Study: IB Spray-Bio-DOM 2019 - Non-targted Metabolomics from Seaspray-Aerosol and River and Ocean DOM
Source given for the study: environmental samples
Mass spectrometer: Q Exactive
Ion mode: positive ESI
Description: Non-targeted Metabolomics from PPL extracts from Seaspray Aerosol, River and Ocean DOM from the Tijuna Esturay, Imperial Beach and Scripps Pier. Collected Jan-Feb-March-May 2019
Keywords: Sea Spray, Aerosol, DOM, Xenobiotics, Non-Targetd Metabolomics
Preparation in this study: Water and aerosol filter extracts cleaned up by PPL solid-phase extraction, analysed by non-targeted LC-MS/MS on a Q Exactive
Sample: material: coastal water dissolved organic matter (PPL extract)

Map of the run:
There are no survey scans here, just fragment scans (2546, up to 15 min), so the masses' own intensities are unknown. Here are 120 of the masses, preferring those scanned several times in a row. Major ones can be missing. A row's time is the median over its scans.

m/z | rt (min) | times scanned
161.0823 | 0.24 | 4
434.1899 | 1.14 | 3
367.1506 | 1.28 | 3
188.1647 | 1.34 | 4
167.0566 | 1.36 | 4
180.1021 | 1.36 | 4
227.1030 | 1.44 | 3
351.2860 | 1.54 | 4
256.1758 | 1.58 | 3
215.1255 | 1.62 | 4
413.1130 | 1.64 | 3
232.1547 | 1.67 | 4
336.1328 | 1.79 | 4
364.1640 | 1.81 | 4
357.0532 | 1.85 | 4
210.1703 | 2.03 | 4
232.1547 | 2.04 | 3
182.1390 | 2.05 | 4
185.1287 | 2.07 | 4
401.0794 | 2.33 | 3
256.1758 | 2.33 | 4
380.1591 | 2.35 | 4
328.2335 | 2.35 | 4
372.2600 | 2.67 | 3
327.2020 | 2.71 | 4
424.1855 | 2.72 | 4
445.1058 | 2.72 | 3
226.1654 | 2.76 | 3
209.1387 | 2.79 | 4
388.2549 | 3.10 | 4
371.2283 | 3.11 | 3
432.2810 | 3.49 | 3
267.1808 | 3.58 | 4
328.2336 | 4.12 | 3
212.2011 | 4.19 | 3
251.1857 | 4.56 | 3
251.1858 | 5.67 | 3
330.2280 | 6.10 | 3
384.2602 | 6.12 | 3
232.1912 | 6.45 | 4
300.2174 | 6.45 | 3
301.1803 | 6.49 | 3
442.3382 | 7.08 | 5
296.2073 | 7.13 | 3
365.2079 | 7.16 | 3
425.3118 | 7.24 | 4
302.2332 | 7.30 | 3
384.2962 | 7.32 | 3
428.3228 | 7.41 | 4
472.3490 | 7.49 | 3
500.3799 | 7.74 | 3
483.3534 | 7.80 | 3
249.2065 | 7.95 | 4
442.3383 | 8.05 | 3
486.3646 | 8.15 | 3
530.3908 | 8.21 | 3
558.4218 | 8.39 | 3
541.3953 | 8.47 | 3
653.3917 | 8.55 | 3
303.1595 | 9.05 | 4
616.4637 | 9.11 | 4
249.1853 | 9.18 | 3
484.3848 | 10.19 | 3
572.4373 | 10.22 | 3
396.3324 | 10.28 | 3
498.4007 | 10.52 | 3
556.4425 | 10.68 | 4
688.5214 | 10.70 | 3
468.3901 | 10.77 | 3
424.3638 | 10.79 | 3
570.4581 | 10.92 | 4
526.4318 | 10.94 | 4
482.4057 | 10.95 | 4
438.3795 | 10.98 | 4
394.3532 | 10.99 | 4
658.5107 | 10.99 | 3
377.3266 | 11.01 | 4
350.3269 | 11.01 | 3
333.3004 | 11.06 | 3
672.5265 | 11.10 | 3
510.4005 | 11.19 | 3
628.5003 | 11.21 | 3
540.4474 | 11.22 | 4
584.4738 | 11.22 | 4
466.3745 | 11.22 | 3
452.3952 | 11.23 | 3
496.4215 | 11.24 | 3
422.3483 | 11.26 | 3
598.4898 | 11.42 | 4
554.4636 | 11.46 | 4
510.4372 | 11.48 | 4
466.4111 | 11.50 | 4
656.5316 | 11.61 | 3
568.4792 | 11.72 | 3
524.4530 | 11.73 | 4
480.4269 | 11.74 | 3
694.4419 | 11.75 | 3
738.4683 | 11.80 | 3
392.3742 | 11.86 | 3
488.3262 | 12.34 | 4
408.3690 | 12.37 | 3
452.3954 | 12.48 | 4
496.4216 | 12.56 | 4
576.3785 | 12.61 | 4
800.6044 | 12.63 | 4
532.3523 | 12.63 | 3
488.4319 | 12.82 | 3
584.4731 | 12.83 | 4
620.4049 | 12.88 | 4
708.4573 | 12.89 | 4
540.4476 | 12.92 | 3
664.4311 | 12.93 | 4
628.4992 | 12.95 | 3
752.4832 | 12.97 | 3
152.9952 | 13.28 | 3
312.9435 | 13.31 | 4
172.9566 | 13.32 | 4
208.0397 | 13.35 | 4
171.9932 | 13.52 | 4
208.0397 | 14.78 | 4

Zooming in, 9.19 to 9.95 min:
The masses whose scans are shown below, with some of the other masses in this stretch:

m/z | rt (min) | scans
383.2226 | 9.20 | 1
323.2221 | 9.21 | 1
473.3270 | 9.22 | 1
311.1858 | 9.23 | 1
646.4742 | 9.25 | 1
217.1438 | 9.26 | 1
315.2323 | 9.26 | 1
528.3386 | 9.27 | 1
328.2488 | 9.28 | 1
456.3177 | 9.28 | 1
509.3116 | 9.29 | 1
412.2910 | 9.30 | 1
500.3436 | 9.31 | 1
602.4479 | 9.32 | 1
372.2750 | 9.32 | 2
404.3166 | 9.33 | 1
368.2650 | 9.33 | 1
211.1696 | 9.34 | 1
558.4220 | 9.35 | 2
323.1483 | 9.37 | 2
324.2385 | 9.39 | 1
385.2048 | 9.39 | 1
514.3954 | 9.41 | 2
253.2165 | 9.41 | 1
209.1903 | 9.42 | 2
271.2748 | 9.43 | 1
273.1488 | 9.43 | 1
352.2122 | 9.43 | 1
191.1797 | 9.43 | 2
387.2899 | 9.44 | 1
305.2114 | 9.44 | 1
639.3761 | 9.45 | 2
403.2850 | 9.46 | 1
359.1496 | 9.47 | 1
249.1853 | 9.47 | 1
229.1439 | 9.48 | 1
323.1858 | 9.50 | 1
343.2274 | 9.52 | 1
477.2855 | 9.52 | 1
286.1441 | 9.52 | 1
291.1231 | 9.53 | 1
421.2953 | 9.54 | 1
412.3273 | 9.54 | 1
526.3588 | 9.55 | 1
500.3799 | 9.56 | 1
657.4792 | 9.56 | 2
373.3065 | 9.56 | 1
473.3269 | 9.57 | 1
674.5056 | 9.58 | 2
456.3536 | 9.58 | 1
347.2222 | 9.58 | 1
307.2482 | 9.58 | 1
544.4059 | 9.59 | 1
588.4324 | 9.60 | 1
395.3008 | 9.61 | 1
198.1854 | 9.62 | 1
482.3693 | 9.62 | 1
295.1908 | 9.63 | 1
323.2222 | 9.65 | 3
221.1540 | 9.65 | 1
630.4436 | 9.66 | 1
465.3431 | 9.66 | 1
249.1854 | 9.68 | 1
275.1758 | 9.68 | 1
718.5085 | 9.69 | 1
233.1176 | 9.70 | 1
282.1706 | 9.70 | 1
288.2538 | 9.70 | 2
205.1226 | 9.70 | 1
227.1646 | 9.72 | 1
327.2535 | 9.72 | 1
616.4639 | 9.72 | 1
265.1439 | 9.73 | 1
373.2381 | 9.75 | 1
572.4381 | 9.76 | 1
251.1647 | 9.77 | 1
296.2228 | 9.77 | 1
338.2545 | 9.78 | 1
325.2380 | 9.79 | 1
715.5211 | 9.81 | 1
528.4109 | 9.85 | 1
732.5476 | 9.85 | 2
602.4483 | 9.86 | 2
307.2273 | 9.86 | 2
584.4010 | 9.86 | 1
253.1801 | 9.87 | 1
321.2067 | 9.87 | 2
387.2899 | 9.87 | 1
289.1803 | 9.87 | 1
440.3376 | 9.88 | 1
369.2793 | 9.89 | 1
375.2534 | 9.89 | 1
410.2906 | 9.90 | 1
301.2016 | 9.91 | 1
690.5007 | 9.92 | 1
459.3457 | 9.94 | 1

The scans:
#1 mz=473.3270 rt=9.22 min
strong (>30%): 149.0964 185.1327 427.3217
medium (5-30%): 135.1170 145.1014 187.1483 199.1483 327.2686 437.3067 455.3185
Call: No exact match. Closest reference: a known compound, C=C(C)C1CCC2(C(=O)O)CCC3(C)C(CCC4C5(C)CCC(=O)C(C)(C)C5C(O)CC43C)C12 ([M+H]+ 471.3469), shifted by +1.9793 (+O -CH2). 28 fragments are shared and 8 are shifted. So [M+H]+ of C29H44O5. Treat the relationship as a lead only.

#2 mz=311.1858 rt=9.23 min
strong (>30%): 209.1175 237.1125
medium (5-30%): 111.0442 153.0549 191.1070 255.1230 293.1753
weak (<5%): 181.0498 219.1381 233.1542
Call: Tentative composition C17H27O5+.

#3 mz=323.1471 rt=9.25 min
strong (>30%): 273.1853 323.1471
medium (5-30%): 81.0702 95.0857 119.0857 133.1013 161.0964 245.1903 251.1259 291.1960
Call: Fragments: 251.1259 C12H20NaO4+, 161.0964 C11H13O+, 119.0857 C9H11+, 95.0857 C7H11+, 81.0702 C6H9+. Ion C15H24NaO6+, likely [M+Na]+ of C15H24O6; structure open.

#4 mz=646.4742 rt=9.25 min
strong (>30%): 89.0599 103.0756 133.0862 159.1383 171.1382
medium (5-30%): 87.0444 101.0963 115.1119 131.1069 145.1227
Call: Ion C31H68NO12+, likely [M+NH4]+ of C31H64O12; structure open.

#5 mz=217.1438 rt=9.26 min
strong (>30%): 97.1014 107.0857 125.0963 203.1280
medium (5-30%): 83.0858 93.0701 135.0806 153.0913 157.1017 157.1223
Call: Ion C11H21O4+, likely [M+H]+ of C11H20O4; structure open. Class: Fatty Acyls.
Ranked candidates for C11H20O4 [M+H]+: Dimethyl azelate, COC(=O)CCCCCCCC(=O)OC (57%) | 10-Methoxy-10-oxodecanoic acid, COC(=O)CCCCCCCCC(=O)O (4%) | not listed (39%)

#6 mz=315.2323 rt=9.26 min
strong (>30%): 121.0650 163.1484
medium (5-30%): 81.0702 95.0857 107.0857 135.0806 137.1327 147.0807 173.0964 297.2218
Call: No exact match. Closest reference: Methandrostenolone, CC12C=CC(=O)C=C1CCC1C2CCC2(C)C1CCC2(C)O ([M+H]+ 301.2162), shifted by +14.0157 (+CH2). (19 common, 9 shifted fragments) Ion C21H31O2+, neutral C21H30O2. Reads as one more CH2 (methylated form or homolog). The formula is firmer than the structure.

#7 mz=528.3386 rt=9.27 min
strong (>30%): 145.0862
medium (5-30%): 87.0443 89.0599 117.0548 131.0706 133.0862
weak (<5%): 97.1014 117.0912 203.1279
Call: Ion C24H50NO11+, likely [M+NH4]+ of C24H46O11; structure open.
Ranked candidates for C24H46O11 [M+NH4]+: C=CCOCCOCCOCCOCCOCCOCCOCCOCCOCCC(=O)OCC (13%) | CCOC(=O)CCOCCOCCOCCOCCOCCOCCOCCOC1CCCCO1 (12%) | not listed (75%)

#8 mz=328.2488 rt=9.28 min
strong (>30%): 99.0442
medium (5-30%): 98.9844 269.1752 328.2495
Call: Composition C18H34NO4+; not identified further.
Ranked candidates for C18H34NO4 [M]+: C=CCCCCCCCC(=O)OC(CC[N+](C)(C)C)CC(=O)O (in silico) (10%) | not listed (90%)

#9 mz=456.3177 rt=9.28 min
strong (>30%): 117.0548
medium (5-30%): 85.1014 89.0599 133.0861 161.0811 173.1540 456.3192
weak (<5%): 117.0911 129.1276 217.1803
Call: Likely CCCCCCOCCOCCOCCOCCOCCOCCOCC(=O)OC (C21H42O9, [M+NH4]+). Class: Carboxylic acids and derivatives.
Ranked candidates for C21H42O9 [M+NH4]+: CCCCCCOCCOCCOCCOCCOCCOCCOCC(=O)OC (74%) | not listed (26%)

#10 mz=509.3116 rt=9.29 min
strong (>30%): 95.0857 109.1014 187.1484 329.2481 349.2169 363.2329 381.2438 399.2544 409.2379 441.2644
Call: Neutral losses: C6H12O6 to 329.2481. Ion C28H45O8+, likely [M+H]+ of C28H44O8; structure open.

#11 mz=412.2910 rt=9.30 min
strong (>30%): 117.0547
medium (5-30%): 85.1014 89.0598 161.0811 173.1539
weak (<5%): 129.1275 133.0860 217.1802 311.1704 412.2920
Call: Fragment formulas: 161.0811 C7H13O4+, 117.0547 C5H9O3+, 89.0598 C4H9O2+, 85.1014 C6H13+. Likely CCCCCCOCCOCCOCCOCCOCCOCC(=O)OC (C19H38O8, [M+NH4]+). Class: Carboxylic acids and derivatives.
Ranked candidates for C19H38O8 [M+NH4]+: CCCCCCOCCOCCOCCOCCOCCOCC(=O)OC (74%) | not listed (26%)

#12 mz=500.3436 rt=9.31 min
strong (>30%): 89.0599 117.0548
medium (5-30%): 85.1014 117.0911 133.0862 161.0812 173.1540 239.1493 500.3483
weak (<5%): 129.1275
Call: Assigned ions: 161.0812 C7H13O4+, 117.0548 C5H9O3+, 89.0599 C4H9O2+, 85.1014 C6H13+. [M+NH4]+ of C23H46O10; best candidate, uncertain: CCCCCCOCCOCCOCCOCCOCCOCCOCCOCC(=O)OC. Class: Carboxylic acids and derivatives.
Ranked candidates for C23H46O10 [M+NH4]+: CCCCCCOCCOCCOCCOCCOCCOCCOCCOCC(=O)OC (63%) | CCCCCCOCCOCCOCCOCCOCCOCCOCCOCCC(=O)O (5%) | not listed (32%)

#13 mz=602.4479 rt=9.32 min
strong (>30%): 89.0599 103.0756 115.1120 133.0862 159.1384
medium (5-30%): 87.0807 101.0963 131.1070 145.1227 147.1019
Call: Fragments: 159.1384 C9H19O2+, 89.0599 C4H9O2+. Ion C29H64NO11+, likely [M+NH4]+ of C29H60O11; structure open. Class: Organooxygen compounds.

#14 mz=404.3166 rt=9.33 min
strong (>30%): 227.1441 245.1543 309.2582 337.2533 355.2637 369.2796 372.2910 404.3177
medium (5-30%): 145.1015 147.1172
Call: Neutral losses: CH4O to 372.2910, H2O + NH3 to 369.2796. Fragment formulas: 355.2637 C24H35O2+, 337.2533 C24H33O+, 309.2582 C23H33+. Tentatively COC(=O)CCC(C)C1CCC2C3CCC4CC(N)CCC4(C)C3CC(=O)C12C or a related isomer (C25H41NO3, [M+H]+). Class: Steroids and steroid derivatives.
Ranked candidates: COC(=O)CCC(C)C1CCC2C3CCC4CC(N)CCC4(C)C3CC(=O)C12C as [M+H]+ (37%) | COC(=O)CCC(C)C1CCC2C3CCC4CCCCC4(C)C3=CC(=O)C12C as [M+NH4]+ (9%) | not listed (54%)

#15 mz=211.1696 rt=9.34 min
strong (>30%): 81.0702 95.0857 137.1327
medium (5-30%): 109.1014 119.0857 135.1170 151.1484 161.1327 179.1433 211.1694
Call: Assigned ions: 137.1327 C10H17+, 95.0857 C7H11+, 81.0702 C6H9+. Composition C13H23O2+; not identified further.

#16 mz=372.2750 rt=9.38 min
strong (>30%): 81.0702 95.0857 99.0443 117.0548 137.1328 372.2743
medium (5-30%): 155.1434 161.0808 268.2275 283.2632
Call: Assigned ions: 117.0548 C5H9O3+, 99.0443 C5H7O2+, 95.0857 C7H11+, 81.0702 C6H9+. Composition C20H38NO5+; not identified further.

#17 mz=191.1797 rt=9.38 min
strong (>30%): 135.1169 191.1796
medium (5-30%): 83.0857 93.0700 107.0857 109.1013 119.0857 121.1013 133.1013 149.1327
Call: Composition C14H23+; not identified further.

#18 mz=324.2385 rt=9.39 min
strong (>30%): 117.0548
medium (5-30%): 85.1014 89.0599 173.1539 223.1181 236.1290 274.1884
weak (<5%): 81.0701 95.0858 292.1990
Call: Fragment formulas: 223.1181 C9H19O6+, 173.1539 C10H21O2+, 117.0548 C5H9O3+, 89.0599 C4H9O2+, 85.1014 C6H13+, 81.0701 C6H9+. Ion C15H34NO6+, likely [M+NH4]+ of C15H30O6; structure open.
Ranked candidates for C15H30O6 [M+NH4]+: methyl 2-[2-[2-(2-hexoxyethoxy)ethoxy]ethoxy]acetate, CCCCCCOCCOCCOCCOCC(=O)OC (in silico) (22%) | not listed (78%)

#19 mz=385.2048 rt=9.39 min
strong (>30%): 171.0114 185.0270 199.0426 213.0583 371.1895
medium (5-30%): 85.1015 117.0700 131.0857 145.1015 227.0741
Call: Assigned ions: 371.1895 C19H31O5S+, 185.0270 C8H9O3S+. Ion C20H33O5S+, likely [M+H]+ of C20H32O5S; structure open.

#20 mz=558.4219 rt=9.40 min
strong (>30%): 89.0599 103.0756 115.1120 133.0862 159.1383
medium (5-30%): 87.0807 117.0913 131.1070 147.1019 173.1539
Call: Ion C27H60NO10+, likely [M+NH4]+ of C27H56O10; structure open. Class: Organooxygen compounds.
Ranked candidates for C27H56O10 [M+NH4]+: CCCCCOCCOCCOCCOCCOCCOCCOCCOCCOCCOCCCC (11%) | not listed (89%)

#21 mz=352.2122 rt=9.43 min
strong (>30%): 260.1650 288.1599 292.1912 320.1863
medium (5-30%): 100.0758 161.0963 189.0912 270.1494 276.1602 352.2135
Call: Composition C19H30NO5+; not identified further.

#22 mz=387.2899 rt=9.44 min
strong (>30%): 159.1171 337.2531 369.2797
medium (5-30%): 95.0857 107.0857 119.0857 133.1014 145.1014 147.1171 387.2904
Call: Composition C25H39O3+; not identified further. Class: Steroids and steroid derivatives.

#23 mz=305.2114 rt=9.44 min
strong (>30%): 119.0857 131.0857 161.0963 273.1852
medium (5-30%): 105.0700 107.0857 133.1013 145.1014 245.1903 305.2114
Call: Fragments: 273.1852 C18H25O2+, 161.0963 C11H13O+, 119.0857 C9H11+. Composition C19H29O3+; not identified further.
Ranked candidates for C19H28O3 [M+H]+: CCC=CC=C1C(=O)C=CC1CCCCCCCC(=O)OC (12%) | not listed (88%)

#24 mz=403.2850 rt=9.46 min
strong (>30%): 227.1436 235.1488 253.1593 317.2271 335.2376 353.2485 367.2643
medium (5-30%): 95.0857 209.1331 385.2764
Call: Composition C25H39O4+; not identified further. Class: Steroids and steroid derivatives.

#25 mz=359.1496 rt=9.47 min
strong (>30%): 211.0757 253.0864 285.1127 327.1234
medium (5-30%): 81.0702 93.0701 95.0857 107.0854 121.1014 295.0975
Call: Ion C20H23O6+, likely [M+H]+ of C20H22O6; structure open.

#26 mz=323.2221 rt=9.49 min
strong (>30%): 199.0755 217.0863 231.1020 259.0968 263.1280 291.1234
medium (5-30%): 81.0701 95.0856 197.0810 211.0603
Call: Assigned ions: 197.0810 C10H13O4+, 81.0701 C6H9+. Tentative composition C19H31O4+. Much of the strong signal is not assigned to this ion.

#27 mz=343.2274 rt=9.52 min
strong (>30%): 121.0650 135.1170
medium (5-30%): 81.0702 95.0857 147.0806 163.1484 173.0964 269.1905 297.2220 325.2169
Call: Ion C22H31O3+, likely [M+H]+ of C22H30O3; structure open. Class: Steroids and steroid derivatives.
Ranked candidates for C22H30O3 [M+H]+: 3-oxo-23,24-bisnorchola-1,4-dien-22-oate, CC(C(=O)O)C1CCC2C3CCC4=CC(=O)C=CC4(C)C3CCC12C (34%) | not listed (66%)

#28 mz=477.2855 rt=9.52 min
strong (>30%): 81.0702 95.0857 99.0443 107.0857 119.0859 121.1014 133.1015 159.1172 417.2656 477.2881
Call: Composition C27H41O7+; not identified further.

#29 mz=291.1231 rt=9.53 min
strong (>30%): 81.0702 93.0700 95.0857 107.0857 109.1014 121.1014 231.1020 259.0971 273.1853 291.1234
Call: Peaks explained: 259.0971 C15H15O4+, 231.1020 C14H15O3+, 109.1014 C8H13+. Composition C16H19O5+; not identified further.

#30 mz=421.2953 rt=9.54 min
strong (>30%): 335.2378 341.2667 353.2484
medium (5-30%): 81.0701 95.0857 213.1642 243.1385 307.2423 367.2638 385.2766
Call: Neutral losses: 3 H2O to 367.2638. Composition C25H41O5+; not identified further. Class: Steroids and steroid derivatives.

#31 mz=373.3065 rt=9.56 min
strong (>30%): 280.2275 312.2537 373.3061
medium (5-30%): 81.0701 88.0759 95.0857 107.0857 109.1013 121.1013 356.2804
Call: Ion C20H41N2O4+, likely [M+H]+ of C20H40N2O4; structure open.

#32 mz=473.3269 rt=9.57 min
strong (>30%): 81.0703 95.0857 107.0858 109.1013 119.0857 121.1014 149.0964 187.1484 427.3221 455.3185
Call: Neutral losses: CH2O2 to 427.3221. Ion C29H45O5+, likely [M+H]+ of C29H44O5; structure open.

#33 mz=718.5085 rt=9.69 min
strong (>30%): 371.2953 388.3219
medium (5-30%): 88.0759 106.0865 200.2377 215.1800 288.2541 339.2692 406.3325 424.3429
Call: By mass alone: 106.0865 C4H12NO2+, 88.0759 C4H10NO+. Candidate ion formulas, none certain: C42H72NO6S+ 0.15. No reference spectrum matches.

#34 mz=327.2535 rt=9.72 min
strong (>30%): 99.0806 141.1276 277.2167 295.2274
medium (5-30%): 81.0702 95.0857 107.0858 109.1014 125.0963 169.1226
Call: Ion C19H35O4+, likely [M+H]+ of C19H34O4; structure open. Class: Fatty Acyls.
Ranked candidates for C19H34O4 [M+H]+: CCCCCC(=O)CCCC(=O)CCCCCCCC(=O)OC (in silico) (12%) | not listed (88%)

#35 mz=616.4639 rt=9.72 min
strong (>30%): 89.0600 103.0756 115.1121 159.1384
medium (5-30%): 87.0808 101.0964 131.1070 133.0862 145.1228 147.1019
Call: Fragment formulas: 159.1384 C9H19O2+, 103.0756 C5H11O2+, 89.0600 C4H9O2+. Ion C30H66NO11+, likely [M+NH4]+ of C30H62O11; structure open. Class: Organooxygen compounds.

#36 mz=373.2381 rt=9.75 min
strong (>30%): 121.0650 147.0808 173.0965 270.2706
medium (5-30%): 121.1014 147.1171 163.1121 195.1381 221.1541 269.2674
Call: Ion C23H33O4+, likely [M+H]+ of C23H32O4; structure open. Class: Steroids and steroid derivatives.

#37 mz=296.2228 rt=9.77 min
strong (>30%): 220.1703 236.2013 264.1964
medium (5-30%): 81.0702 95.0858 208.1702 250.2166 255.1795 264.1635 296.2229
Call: Ion C17H30NO3+, likely [M+H]+ of C17H29NO3; structure open.

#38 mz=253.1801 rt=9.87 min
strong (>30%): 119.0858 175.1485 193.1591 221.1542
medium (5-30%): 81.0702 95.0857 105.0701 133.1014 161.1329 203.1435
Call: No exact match. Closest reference: Methyl jasmonate, CCC=CCC1C(=O)CCC1CC(=O)OC ([M+H]+ 225.1485), shifted by +28.0313 (+C2H4). (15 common, 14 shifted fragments) So [M+H]+ of C15H24O3. The link is tentative.

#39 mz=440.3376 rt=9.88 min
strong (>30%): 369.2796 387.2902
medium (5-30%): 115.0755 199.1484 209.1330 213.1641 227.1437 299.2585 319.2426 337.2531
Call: Assigned ions: 387.2902 C25H39O3+, 369.2796 C25H37O2+, 337.2531 C24H33O+, 213.1641 C16H21+. Formula C25H42O5, ion [M+NH4]+. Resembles Cholic Acid, Methyl Ester (C12CC(O)C3(C)C(C(C)CCC(=O)OC)CCC3C1C(O)CC1CC(O)CCC12C) but not peak for peak; possibly an isomer. Compound class: Lipids and lipid-like molecules / Steroids and steroid derivatives.

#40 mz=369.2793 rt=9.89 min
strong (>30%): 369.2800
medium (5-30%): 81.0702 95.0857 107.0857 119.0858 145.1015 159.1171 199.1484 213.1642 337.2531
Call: Composition C25H37O2+; not identified further. Class: Steroids and steroid derivatives.

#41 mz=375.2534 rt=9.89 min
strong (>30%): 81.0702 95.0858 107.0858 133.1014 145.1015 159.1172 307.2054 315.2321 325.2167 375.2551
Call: Composition C23H35O4+; not identified further.

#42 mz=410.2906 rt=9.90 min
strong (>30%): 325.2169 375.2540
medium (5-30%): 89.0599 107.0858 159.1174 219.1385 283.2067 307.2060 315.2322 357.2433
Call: Composition C23H40NO5+; not identified further.

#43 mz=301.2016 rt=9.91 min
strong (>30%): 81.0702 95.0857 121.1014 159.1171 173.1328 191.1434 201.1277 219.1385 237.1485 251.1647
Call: Ion C16H29O5+, likely [M+H]+ of C16H28O5; structure open.

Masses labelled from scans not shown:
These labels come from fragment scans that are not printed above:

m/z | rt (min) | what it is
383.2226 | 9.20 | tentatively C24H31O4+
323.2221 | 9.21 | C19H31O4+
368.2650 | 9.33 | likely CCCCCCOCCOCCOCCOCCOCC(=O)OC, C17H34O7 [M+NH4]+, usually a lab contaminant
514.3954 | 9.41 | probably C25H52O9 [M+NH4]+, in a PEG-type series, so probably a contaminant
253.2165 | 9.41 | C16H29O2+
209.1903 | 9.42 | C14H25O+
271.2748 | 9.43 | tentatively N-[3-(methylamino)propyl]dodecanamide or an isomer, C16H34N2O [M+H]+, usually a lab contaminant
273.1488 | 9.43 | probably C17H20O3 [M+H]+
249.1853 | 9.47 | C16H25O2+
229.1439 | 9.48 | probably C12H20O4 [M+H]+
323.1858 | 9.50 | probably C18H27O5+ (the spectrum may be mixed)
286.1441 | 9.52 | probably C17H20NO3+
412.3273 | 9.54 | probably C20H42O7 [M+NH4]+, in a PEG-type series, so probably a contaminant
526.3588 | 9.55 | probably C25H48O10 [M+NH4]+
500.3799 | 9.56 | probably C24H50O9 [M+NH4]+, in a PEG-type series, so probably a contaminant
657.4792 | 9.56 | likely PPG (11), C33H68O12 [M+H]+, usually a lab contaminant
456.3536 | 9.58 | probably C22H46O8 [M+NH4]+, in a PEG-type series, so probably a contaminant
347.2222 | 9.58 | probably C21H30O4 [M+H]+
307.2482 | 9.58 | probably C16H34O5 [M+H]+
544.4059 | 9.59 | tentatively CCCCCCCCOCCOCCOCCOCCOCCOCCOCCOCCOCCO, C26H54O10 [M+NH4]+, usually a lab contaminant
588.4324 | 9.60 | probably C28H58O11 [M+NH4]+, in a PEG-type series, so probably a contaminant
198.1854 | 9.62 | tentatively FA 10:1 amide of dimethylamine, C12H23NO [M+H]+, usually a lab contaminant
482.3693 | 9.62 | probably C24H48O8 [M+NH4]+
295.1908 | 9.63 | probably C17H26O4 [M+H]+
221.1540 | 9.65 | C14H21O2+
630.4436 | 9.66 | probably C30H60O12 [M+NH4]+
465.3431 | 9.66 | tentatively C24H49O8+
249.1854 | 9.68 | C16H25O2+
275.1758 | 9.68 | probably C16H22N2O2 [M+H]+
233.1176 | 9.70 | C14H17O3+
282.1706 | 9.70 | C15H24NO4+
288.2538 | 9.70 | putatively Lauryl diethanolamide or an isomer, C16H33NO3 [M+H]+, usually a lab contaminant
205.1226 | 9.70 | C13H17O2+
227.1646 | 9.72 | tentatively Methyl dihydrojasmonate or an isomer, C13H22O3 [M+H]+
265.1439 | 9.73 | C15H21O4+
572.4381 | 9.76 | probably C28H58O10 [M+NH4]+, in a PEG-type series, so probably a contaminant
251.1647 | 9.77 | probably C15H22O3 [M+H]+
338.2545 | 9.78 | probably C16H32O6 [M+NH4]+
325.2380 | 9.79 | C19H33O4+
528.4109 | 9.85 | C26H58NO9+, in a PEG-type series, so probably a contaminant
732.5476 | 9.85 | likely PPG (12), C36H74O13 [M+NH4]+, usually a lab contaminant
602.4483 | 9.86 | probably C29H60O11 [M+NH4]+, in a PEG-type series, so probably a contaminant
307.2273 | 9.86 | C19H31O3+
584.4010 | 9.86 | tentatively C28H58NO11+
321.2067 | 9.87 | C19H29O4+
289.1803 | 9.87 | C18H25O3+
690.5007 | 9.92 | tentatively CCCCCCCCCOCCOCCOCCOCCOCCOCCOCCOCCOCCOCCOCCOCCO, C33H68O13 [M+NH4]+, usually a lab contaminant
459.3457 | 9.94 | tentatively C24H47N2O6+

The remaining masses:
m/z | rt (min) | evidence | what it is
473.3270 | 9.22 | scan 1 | probably C29H44O5 [M+H]+
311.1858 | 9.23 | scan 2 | tentatively C17H27O5+
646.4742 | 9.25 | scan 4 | probably C31H64O12 [M+NH4]+, in a PEG-type series, so probably a contaminant
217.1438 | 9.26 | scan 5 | probably C11H20O4 [M+H]+
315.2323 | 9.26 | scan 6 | probably C21H30O2 [M+H]+
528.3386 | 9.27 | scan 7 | probably C24H46O11 [M+NH4]+
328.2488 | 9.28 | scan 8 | C18H34NO4+
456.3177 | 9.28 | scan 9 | likely CCCCCCOCCOCCOCCOCCOCCOCCOCC(=O)OC, C21H42O9 [M+NH4]+, usually a lab contaminant
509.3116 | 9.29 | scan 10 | probably C28H44O8 [M+H]+
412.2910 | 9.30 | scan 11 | likely CCCCCCOCCOCCOCCOCCOCCOCC(=O)OC, C19H38O8 [M+NH4]+, usually a lab contaminant
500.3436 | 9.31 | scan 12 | tentatively CCCCCCOCCOCCOCCOCCOCCOCCOCCOCC(=O)OC, C23H46O10 [M+NH4]+, usually a lab contaminant
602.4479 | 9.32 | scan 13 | probably C29H60O11 [M+NH4]+, in a PEG-type series, so probably a contaminant
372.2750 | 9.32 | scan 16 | C20H38NO5+
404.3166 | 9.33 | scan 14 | tentatively COC(=O)CCC(C)C1CCC2C3CCC4CC(N)CCC4(C)C3CC(=O)C12C or an isomer, C25H41NO3 [M+H]+
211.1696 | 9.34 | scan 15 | C13H23O2+
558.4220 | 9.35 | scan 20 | probably C27H56O10 [M+NH4]+, in a PEG-type series, so probably a contaminant
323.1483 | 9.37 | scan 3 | probably C15H24O6 [M+Na]+
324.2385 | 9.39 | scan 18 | probably C15H30O6 [M+NH4]+, in a PEG-type series, so probably a contaminant
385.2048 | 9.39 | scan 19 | probably C20H32O5S [M+H]+
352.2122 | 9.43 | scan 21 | C19H30NO5+
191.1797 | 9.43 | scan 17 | C14H23+
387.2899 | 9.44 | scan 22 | C25H39O3+
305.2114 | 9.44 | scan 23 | C19H29O3+
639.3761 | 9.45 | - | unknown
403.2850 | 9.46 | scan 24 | C25H39O4+
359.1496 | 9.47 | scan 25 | probably C20H22O6 [M+H]+
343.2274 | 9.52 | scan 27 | probably C22H30O3 [M+H]+
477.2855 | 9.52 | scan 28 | C27H41O7+
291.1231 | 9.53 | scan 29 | C16H19O5+
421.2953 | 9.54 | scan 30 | C25H41O5+
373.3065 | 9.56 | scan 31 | probably C20H40N2O4 [M+H]+
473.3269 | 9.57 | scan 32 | probably C29H44O5 [M+H]+
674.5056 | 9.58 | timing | probably [M+NH4]+ of the molecule that gives 657.4792 (likely PPG (11)), usually a lab contaminant
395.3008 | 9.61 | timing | probably [M+H]+ of the molecule that gives 412.3273 (C20H42O7), in a PEG-type series, so probably a contaminant
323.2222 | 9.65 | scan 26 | tentatively C19H31O4+ (the spectrum may be mixed)
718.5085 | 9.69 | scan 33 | unknown
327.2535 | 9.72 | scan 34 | probably C19H34O4 [M+H]+
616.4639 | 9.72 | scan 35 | probably C30H62O11 [M+NH4]+, in a PEG-type series, so probably a contaminant
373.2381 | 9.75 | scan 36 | probably C23H32O4 [M+H]+
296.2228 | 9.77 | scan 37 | probably C17H29NO3 [M+H]+
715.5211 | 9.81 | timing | probably [M+H]+ of the molecule that gives 732.5476 (likely PPG (12)), usually a lab contaminant
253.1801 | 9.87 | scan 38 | probably C15H24O3 [M+H]+
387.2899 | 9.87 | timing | probably [M+H-2H2O]+ of the molecule that gives 440.3376 (tentatively Cholic Acid, Methyl Ester or an isomer)
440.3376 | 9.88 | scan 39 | tentatively Cholic Acid, Methyl Ester or an isomer, C25H42O5 [M+NH4]+
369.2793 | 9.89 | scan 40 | C25H37O2+
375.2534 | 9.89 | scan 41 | C23H35O4+
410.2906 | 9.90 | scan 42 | C23H40NO5+
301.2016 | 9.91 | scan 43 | probably C16H28O5 [M+H]+

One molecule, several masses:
- At 9.54 min, 2 masses probably come from one molecule, C20H42O7, in a PEG-type series, so probably a contaminant: 412.3273 [M+NH4]+ and 395.3008 [M+H]+.
- At 9.56 min, 2 masses probably come from one molecule, likely PPG (11) (C33H68O12), usually a lab contaminant: 657.4792 [M+H]+ and 674.5056 [M+NH4]+.
- At 9.85 min, 2 masses probably come from one molecule, likely PPG (12) (C36H74O13), usually a lab contaminant: 732.5476 [M+NH4]+ and 715.5211 [M+H]+.
- At 9.88 min, 2 masses probably come from one molecule, tentatively Cholic Acid, Methyl Ester or an isomer (C25H42O5): 440.3376 [M+NH4]+ and 387.2899 [M+H-2H2O]+.